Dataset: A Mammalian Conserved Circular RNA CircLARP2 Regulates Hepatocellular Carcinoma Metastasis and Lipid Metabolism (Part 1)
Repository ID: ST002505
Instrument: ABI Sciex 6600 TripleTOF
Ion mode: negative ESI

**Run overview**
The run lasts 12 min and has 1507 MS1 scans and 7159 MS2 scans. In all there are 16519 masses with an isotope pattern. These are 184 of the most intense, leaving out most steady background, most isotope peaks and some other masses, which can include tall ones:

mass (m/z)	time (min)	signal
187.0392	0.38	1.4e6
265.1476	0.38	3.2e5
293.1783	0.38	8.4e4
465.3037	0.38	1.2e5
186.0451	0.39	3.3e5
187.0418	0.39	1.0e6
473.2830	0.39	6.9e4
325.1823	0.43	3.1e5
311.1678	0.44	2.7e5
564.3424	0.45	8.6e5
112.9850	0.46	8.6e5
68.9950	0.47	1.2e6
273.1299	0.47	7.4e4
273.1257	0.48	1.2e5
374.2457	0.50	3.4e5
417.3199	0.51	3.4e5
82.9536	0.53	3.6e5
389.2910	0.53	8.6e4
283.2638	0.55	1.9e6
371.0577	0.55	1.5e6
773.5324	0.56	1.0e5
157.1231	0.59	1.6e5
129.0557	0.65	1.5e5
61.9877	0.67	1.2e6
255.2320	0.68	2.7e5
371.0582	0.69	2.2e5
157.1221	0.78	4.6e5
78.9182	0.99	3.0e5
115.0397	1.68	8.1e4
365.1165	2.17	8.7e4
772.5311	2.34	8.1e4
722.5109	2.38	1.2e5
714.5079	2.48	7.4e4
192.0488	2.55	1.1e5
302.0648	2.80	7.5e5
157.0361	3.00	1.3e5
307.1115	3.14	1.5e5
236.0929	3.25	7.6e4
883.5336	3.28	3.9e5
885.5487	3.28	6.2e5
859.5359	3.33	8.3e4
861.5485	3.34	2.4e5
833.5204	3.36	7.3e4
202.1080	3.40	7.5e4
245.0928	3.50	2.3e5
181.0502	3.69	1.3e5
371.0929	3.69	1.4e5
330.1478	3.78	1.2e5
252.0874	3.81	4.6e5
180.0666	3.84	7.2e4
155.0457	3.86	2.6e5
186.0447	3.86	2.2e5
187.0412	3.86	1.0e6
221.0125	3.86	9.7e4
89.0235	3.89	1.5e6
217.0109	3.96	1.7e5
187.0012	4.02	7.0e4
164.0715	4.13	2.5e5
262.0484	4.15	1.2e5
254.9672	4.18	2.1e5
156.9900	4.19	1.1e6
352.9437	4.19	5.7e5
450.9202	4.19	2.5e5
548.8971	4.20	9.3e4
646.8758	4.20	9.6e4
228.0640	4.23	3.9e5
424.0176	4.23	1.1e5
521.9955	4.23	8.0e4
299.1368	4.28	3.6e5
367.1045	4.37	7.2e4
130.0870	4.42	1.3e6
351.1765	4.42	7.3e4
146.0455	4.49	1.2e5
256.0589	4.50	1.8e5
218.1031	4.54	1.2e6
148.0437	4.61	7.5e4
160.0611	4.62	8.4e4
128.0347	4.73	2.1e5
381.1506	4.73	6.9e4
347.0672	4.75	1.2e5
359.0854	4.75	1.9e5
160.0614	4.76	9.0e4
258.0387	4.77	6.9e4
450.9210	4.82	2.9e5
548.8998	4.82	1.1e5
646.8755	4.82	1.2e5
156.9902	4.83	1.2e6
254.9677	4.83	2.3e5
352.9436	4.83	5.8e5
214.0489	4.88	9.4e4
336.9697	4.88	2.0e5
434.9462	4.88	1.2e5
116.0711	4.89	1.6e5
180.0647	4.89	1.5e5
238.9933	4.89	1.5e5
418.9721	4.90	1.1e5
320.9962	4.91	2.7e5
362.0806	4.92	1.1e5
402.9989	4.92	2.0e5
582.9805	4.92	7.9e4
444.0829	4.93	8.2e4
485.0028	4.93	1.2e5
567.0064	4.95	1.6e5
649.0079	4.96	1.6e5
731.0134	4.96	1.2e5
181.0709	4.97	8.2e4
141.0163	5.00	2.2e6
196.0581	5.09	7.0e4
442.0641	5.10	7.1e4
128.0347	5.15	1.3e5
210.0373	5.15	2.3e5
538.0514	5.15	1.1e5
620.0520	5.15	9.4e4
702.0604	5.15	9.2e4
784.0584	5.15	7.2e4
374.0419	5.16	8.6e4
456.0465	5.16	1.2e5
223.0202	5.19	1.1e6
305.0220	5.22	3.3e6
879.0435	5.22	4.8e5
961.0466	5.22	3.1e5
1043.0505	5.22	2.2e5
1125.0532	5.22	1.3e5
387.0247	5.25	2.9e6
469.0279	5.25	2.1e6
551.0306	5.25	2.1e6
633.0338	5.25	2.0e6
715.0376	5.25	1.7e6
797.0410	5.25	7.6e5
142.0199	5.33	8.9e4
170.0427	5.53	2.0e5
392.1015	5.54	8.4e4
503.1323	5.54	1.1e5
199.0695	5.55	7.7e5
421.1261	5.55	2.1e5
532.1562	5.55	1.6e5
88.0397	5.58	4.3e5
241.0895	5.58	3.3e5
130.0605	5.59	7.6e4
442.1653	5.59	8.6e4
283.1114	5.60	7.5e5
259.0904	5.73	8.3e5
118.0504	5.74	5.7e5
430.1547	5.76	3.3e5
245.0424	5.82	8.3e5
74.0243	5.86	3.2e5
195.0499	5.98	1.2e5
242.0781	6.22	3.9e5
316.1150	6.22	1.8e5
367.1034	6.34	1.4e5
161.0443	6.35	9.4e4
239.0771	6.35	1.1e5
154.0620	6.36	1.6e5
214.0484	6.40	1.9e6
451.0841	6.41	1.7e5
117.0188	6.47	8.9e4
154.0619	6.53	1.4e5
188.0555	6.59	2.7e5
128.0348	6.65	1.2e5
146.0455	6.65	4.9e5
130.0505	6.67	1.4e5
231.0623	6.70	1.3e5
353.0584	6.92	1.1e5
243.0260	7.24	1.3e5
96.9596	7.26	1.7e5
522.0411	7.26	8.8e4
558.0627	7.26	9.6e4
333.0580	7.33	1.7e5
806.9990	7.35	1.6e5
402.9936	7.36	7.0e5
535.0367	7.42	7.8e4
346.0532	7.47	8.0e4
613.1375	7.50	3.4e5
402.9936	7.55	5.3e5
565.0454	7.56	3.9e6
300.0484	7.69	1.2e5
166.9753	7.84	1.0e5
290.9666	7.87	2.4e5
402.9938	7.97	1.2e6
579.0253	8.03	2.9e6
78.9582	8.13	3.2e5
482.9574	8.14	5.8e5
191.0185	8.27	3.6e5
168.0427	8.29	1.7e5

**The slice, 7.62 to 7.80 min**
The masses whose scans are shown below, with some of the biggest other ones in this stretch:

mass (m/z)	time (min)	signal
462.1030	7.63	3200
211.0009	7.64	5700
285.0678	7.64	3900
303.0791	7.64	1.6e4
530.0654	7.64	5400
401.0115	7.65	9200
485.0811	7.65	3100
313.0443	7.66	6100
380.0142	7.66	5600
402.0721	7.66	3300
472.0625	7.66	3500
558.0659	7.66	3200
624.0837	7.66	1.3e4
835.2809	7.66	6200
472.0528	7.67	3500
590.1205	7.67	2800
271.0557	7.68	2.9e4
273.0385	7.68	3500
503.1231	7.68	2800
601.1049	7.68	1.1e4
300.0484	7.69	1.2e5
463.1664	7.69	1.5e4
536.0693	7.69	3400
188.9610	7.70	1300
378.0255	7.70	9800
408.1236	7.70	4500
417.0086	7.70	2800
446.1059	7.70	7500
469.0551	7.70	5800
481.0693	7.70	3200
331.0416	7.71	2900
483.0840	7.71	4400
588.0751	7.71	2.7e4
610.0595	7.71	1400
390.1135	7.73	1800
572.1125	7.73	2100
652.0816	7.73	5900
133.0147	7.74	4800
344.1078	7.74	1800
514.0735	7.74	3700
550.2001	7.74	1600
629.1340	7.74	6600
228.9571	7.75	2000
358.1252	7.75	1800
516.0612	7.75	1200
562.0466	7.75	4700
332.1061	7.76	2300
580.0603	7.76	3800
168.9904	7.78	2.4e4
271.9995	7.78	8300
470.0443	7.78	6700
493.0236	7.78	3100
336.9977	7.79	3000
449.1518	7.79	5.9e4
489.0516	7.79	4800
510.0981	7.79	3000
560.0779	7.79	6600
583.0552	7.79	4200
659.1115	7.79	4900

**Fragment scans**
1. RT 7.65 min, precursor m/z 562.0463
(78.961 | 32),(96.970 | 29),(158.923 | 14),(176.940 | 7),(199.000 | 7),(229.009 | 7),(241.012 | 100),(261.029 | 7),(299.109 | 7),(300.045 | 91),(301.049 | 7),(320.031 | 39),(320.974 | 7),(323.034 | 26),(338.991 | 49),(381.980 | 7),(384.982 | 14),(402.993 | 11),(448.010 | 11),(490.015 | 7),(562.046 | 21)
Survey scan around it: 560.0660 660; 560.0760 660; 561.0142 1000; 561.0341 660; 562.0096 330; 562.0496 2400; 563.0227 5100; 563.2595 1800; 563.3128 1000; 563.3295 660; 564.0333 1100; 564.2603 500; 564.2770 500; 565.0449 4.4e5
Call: Ion formula probably C15H22N3O16P2-. This ion alone may not settle the call. Estimated probability 0.54.
Assigned peaks:
  96.970: H2O4P-
  562.046: C15H22N3O16P2- (precursor)

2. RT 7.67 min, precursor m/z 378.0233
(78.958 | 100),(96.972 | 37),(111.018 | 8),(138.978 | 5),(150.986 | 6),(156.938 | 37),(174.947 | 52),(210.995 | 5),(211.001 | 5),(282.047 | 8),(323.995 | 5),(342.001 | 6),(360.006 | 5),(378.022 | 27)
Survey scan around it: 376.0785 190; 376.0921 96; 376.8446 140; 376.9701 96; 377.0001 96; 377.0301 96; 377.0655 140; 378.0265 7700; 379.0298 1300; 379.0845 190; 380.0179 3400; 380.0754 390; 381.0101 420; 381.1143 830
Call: Reads as inorganic or metal-containing ion. Estimated probability 0.80.

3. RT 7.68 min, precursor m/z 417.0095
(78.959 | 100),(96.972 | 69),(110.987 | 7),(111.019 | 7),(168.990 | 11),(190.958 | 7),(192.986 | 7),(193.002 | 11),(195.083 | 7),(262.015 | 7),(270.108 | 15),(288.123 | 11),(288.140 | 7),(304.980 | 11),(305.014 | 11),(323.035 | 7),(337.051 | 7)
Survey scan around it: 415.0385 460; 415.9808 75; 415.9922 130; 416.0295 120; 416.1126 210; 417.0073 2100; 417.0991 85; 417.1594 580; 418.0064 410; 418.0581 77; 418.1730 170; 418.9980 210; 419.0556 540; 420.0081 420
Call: Ion formula probably C10H15N2O12P2-. Estimated probability 0.53.
Chance of each structure for C10H16N2O12P2 [M-H]-:
  COP(=O)(O)OC1C(COP(=O)(O)O)OC(n2ccc(=O)[nH]c2=O)C1O: 0.14
  COP(=O)(O)OP(=O)(O)OCC1OC(n2ccc(=O)[nH]c2=O)C(O)C1O: 0.09
  CC1(O)C(O)C(COP(=O)(O)OP(=O)(O)O)OC1n1ccc(=O)[nH]c1=O: 0.04
  something else: 0.73
Assigned peaks:
  78.959: O3P-
  111.019: C4H3N2O2-
  168.990: C3H6O6P-

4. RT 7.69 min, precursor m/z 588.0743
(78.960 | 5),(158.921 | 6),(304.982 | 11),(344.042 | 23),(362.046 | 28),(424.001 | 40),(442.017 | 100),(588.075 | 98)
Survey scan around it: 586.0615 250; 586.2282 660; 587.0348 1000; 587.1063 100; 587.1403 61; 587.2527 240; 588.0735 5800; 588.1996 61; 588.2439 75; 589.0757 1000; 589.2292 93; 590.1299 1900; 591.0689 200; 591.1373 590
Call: Composition C16H24N5O15P2-; not identified further. Estimated probability 1.00. Likely class: Purine nucleotides.
Assigned peaks:
  78.960: O3P-
  442.017: C10H14N5O11P2-
  588.075: C16H24N5O15P2- (precursor)

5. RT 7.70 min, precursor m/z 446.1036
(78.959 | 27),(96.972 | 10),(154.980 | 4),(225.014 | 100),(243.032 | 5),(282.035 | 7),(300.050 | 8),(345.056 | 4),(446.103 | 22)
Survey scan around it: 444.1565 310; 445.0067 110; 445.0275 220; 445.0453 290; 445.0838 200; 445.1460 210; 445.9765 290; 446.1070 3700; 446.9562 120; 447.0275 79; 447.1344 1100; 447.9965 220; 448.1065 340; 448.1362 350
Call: Composition C14H25NO13P-; not identified further. A better scan would help confirm this.

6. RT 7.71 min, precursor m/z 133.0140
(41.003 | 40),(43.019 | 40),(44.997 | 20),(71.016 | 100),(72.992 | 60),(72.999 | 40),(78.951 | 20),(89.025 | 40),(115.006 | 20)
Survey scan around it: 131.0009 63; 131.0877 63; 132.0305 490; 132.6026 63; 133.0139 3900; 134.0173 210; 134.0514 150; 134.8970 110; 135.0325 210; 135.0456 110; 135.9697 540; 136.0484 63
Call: Composition C4H5O5-; not identified further. Estimated probability 0.98.
Assigned peaks:
  41.003: C2HO-
  43.019: C2H3O-
  44.997: CHO2-
  72.992: C2HO3-
  89.025: C3H5O3-

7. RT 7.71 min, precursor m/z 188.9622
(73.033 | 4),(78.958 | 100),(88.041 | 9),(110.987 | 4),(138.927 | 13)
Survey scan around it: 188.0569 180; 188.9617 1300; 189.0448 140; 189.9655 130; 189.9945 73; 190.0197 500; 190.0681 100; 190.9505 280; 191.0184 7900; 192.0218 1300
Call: Reads as inorganic or metal-containing ion. Estimated probability 0.65.

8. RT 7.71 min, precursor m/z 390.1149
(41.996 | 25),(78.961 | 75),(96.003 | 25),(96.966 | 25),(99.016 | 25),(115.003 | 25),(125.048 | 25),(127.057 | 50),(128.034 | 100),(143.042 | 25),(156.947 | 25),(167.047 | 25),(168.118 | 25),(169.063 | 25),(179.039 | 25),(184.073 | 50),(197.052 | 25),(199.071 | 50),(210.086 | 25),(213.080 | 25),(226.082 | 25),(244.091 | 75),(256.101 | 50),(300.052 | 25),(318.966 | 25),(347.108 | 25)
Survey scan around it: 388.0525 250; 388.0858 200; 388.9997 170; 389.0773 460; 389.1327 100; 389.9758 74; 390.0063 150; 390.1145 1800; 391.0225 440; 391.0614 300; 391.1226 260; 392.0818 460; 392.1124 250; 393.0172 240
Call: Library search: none. No formula scored well. Losses from the precursor: HNCO to 347.108. Low-mass fragments fit 115.003 C4H3O4-.

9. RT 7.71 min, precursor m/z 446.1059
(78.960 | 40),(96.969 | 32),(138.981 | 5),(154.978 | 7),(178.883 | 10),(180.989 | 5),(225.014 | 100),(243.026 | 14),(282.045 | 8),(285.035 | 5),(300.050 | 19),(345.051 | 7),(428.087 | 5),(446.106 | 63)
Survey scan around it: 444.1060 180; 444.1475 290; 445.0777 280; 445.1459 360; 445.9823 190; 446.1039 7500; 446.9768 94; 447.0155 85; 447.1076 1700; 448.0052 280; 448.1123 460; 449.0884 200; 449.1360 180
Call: Likely formula C14H26NO13P ([M-H]-, ion C14H25NO13P-). Estimated probability 0.89. Likely class: Organooxygen compounds.
Assigned peaks:
  78.960: O3P-
  96.969: H2O4P-
  180.989: C4H6O6P-
  243.026: C6H12O8P-
  282.045: C8H12NO10-
  285.035: C8H14O9P-
  300.050: C8H15NO9P-
  446.106: C14H25NO13P- (precursor)

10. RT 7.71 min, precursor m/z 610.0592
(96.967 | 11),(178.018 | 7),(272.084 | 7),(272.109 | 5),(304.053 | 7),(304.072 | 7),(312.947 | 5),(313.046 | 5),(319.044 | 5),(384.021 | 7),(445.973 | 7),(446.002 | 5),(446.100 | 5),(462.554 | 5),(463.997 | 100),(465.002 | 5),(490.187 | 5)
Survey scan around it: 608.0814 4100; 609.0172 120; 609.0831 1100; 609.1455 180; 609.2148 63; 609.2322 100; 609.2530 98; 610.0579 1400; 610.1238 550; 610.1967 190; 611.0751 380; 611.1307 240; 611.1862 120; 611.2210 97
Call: Composition C16H23N5NaO15P2-; not identified further. This ion alone may not settle the call.

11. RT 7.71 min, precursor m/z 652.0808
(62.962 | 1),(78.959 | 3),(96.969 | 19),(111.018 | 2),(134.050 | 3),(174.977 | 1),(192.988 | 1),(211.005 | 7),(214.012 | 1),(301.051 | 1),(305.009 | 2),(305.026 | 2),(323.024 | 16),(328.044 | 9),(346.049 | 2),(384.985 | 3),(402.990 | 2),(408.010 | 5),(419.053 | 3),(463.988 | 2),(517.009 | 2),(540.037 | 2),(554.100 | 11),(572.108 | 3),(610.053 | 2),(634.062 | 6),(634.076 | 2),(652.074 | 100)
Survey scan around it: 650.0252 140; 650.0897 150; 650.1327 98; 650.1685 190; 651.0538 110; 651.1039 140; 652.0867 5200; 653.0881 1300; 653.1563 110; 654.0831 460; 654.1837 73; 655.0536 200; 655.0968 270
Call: Ion formula probably C19H24N7O15P2-. Estimated probability 0.83.
Assigned peaks:
  78.959: O3P-
  96.969: H2O4P-
  554.100: C19H21N7O11P-
  610.053: C18H22N5O15P2-
  652.074: C19H24N7O15P2- (precursor)

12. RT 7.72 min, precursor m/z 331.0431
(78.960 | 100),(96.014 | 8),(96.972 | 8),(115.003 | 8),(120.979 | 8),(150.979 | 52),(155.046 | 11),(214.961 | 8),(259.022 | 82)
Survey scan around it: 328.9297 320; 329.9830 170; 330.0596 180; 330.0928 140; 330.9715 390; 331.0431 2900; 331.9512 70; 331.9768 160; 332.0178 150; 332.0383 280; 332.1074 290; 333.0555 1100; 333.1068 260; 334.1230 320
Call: Likely formula C9H17O11P ([M-H]-, ion C9H16O11P-). Estimated probability 0.95. Likely class: Organooxygen compounds.
Chance of each structure for C9H17O11P [M-H]-:
  O=C(CO)COP(=O)(O)OC1C(O)C(O)C(O)C(O)C1O (in silico): 0.19
  O=C(O)CCOP(=O)(O)OC1C(O)C(O)C(O)C(O)C1O (in silico): 0.03
  something else: 0.78
Assigned peaks:
  78.960: O3P-
  115.003: C4H3O4-
  150.979: C3H4O5P-
  155.046: C4H12O4P-
  214.961: C3H4O9P-
  259.022: C6H12O9P-

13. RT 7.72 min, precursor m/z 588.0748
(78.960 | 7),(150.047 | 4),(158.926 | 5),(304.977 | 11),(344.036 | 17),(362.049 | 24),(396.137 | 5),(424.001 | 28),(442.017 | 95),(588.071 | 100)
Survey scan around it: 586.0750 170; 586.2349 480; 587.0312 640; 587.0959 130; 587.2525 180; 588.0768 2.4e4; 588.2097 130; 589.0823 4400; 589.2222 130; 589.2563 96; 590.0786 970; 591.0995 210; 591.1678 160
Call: Likely GDP-L-fucose, CC1OC(OP(=O)(O)OP(=O)(O)OCC2OC(n3cnc4c(=O)[nH]c(N)nc43)C(O)C2O)C(O)C(O)C1O or a close isomer (C16H25N5O15P2, [M-H]-). Estimated probability 0.76. Likely class: Purine nucleotides.
Assigned peaks:
  78.960: O3P-
  396.137: C12H22N5O10-
  442.017: C10H14N5O11P2-
  588.071: C16H24N5O15P2- (precursor)

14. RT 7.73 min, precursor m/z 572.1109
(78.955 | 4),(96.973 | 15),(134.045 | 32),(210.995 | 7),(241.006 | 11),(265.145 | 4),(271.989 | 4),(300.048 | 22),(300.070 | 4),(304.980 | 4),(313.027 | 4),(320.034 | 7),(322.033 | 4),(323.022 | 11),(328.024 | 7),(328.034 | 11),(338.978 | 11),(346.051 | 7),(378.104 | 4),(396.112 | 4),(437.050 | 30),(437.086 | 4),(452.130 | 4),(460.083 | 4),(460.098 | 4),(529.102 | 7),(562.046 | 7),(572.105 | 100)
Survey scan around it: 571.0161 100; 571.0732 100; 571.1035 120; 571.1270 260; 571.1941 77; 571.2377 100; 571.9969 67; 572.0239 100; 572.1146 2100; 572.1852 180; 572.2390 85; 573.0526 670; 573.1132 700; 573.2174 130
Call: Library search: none. Ranked ion formulas (unconfirmed): C18H27N3O16P- 0.22. Losses from the precursor: HNCO to 529.102.

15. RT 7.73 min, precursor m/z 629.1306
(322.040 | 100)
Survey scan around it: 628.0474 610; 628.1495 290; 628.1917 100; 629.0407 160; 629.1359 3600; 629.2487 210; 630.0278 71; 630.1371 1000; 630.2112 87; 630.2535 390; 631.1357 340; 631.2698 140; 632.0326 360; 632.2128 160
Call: Likely formula C20H31N4O17P ([M-H]-, ion C20H30N4O17P-). Estimated probability 0.97.
Chance of each structure for C20H31N4O17P [M-H]-:
  CMP-N-glycoloyl-beta-neuraminic acid, Nc1ccn(C2OC(COP(=O)(O)OC3(C(=O)O)CC(O)C(NC(=O)CO)C(C(O)C(O)CO)O3)C(O)C2O)c(=O)n1: 0.49
  Nc1ccn(C2OC(COP(=O)(O)OCC(O)C(O)C3OC(O)(C(=O)O)CC(O)C3NC(=O)CO)C(O)C2O)c(=O)n1: 0.04
  CC(=O)NC1C(O)CC(OOP(=O)(O)OCC2OC(n3ccc(N)nc3=O)C(O)C2O)(C(=O)O)OC1C(O)C(O)CO: 0.03
  something else: 0.44

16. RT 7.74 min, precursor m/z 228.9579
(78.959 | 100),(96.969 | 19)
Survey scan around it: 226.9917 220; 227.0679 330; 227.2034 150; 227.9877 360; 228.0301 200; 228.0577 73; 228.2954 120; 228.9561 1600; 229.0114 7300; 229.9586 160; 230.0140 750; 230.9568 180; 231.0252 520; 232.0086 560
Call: Reads as inorganic or metal-containing ion. Estimated probability 0.80. The spectrum may be mixed.

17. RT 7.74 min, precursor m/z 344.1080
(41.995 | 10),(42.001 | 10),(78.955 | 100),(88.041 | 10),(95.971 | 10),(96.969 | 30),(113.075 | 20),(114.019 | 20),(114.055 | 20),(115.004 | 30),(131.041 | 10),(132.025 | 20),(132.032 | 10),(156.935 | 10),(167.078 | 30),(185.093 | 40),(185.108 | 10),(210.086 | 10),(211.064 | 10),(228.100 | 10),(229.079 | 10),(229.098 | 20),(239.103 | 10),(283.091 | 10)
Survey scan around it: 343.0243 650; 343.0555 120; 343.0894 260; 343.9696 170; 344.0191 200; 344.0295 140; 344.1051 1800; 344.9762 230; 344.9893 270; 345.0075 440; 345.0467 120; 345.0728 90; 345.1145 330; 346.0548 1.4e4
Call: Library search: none. No formula scored well. Low-mass fragments fit 114.055 C5H8NO2-, 114.019 C4H4NO3-, 88.041 C3H6NO2-.

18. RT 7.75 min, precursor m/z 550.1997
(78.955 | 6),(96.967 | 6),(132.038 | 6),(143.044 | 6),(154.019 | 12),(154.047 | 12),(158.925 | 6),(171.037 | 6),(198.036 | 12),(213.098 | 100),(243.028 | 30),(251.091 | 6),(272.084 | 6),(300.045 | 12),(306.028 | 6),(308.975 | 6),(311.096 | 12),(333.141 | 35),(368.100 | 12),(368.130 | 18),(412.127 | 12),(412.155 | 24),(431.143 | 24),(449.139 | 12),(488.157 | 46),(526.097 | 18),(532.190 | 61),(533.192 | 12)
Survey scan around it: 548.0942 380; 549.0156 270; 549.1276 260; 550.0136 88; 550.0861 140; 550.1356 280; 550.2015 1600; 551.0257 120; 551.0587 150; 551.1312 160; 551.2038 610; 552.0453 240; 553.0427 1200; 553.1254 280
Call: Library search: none. Ranked ion formulas (unconfirmed): C30H33NO7P- 0.86. The first would be C30H34NO7P as [M-H]-. Under C30H33NO7P-: assigned product ions: 532.190 C30H31NO6P-, 488.157 C28H27NO5P-, 412.155 C26H22NO4-, 412.127 C22H23NO5P-, 368.130 C24H18NO3-. Losses from the precursor: H2O to 532.190.

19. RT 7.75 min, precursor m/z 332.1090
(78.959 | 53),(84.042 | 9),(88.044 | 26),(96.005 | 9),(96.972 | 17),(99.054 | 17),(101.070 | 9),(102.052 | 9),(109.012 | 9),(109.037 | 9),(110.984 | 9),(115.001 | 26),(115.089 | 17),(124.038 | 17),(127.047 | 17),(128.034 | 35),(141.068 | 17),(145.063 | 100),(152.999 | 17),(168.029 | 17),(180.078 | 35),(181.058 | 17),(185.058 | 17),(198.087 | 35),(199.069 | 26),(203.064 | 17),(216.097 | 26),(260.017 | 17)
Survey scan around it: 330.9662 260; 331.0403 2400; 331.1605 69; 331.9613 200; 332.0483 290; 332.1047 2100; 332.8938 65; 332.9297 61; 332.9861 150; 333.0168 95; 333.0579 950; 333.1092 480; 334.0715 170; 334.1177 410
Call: Ion formula probably C12H18N3O8-. Estimated probability 0.59.
Chance of each structure for C12H19N3O8 [M-H]-:
  Glu-Ala-Asp, CC(NC(=O)C(N)CCC(=O)O)C(=O)NC(CC(=O)O)C(=O)O: 0.14
  Cartalax, CC(N)C(=O)NC(CCC(=O)O)C(=O)NC(CC(=O)O)C(=O)O: 0.08
  something else: 0.78
Assigned peaks:
  115.089: C5H11N2O-
  124.038: C6H6NO2-
  128.034: C5H6NO3-
  141.068: C6H9N2O2-
  145.063: C5H9N2O3-
  168.029: C7H6NO4-
  198.087: C8H12N3O3-
  216.097: C8H14N3O4-
  260.017: C7H6N3O8-

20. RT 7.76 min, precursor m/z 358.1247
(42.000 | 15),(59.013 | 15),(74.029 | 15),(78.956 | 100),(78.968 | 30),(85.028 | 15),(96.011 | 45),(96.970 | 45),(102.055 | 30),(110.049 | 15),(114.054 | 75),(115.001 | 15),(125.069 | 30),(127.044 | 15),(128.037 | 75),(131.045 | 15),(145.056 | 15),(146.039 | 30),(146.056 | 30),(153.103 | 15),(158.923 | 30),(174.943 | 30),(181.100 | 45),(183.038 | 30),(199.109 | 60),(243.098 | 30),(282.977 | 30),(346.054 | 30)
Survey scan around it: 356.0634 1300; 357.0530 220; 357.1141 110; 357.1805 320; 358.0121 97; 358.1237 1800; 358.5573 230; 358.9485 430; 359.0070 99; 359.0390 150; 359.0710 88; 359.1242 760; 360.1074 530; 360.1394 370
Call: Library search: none. No formula scored well. Low-mass fragments fit 102.055 C4H8NO2-, 59.013 C2H3O2-.

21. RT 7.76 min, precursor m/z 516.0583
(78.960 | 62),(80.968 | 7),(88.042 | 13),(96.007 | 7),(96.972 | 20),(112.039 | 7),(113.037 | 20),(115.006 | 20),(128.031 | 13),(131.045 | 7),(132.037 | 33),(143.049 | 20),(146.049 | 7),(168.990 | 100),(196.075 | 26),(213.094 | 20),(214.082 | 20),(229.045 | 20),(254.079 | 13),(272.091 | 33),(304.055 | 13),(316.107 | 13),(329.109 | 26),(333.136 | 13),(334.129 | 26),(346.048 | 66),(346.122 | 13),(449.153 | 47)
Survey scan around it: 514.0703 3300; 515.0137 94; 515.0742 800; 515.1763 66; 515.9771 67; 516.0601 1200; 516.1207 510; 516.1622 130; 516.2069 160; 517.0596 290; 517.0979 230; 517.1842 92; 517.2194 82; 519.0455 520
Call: Ion formula probably C13H20N5O13P2-. A better scan would help confirm this. Estimated probability 0.77.
Assigned peaks:
  78.960: O3P-
  113.037: C2H10O3P-
  131.045: C4H7N2O3-
  214.082: C8H12N3O4-
  229.045: C8H9N2O6-
  329.109: C12H17N4O7-

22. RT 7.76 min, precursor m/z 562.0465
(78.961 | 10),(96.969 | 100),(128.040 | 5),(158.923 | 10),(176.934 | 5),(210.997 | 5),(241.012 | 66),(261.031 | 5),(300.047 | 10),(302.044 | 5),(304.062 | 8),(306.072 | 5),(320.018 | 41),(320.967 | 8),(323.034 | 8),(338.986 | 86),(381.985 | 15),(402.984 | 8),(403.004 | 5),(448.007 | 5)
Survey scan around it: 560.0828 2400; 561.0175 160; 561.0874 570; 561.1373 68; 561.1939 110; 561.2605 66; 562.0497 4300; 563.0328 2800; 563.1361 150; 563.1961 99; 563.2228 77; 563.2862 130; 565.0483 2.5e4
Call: Ion formula probably C15H22N3O16P2-. Estimated probability 0.51.
Assigned peaks:
  96.969: H2O4P-

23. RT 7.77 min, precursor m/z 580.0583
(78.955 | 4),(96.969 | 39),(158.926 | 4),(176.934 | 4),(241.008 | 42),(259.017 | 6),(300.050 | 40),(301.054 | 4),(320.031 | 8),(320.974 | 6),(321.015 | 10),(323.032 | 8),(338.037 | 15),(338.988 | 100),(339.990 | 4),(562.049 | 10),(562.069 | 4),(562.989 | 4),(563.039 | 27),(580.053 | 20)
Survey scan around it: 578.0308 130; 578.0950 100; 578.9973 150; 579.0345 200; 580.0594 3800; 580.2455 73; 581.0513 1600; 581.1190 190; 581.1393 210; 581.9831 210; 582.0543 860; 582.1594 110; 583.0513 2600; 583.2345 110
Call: Ion formula probably C15H24N3O17P2-. Estimated probability 0.51.
Assigned peaks:
  96.969: H2O4P-
  562.049: C15H22N3O16P2-
  580.053: C15H24N3O17P2- (precursor)

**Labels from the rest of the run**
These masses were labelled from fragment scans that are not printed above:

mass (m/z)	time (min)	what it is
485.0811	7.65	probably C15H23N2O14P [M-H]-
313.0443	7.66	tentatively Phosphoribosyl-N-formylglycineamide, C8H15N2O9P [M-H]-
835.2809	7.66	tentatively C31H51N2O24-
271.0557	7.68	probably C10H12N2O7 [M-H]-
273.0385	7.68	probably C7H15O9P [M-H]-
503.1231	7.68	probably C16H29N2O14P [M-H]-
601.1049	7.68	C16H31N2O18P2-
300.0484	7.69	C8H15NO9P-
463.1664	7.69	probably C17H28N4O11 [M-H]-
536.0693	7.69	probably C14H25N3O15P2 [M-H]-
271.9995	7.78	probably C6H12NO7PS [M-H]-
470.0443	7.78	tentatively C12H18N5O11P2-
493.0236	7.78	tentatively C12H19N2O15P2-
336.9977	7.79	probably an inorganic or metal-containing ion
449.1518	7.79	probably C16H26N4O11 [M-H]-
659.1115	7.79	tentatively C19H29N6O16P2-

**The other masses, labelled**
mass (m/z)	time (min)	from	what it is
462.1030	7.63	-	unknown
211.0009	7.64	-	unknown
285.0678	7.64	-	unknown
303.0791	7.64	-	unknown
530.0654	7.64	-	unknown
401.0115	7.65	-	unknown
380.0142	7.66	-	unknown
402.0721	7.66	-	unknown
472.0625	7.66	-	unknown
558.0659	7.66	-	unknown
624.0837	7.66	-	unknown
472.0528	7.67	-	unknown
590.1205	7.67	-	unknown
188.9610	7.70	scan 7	probably an inorganic or metal-containing ion
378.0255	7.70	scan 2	probably an inorganic or metal-containing ion
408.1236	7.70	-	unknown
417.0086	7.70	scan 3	tentatively C10H15N2O12P2-
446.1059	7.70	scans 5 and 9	probably C14H26NO13P [M-H]-
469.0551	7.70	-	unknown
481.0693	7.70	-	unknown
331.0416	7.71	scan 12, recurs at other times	probably C9H17O11P [M-H]- (perhaps background, or a peak's tail)
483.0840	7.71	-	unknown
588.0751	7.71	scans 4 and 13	likely GDP-L-fucose or an isomer, C16H25N5O15P2 [M-H]-
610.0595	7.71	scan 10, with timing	probably [M+Na-2H]- of the molecule that gives 588.0751 (likely GDP-L-fucose or an isomer)
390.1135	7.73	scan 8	unknown
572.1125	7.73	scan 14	unknown
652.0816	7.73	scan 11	tentatively C19H24N7O15P2-
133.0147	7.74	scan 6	C4H5O5-
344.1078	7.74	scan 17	unknown
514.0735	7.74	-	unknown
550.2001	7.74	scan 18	unknown
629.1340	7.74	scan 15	probably C20H31N4O17P [M-H]-
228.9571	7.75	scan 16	probably an inorganic or metal-containing ion
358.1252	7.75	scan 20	unknown
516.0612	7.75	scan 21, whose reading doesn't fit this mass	unknown
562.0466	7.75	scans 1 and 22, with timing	C15H22N3O16P2-, probably an in-source fragment of the molecule that gives 580.0603 (tentatively C15H24N3O17P2-)
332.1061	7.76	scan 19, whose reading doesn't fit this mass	unknown
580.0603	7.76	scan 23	tentatively C15H24N3O17P2-
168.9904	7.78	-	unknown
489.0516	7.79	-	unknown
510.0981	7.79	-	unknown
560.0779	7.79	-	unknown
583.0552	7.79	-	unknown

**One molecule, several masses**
- At 7.71 min, 2 masses probably come from one molecule, likely GDP-L-fucose or an isomer (C16H25N5O15P2): 588.0751 [M-H]- and 610.0595 [M+Na-2H]-.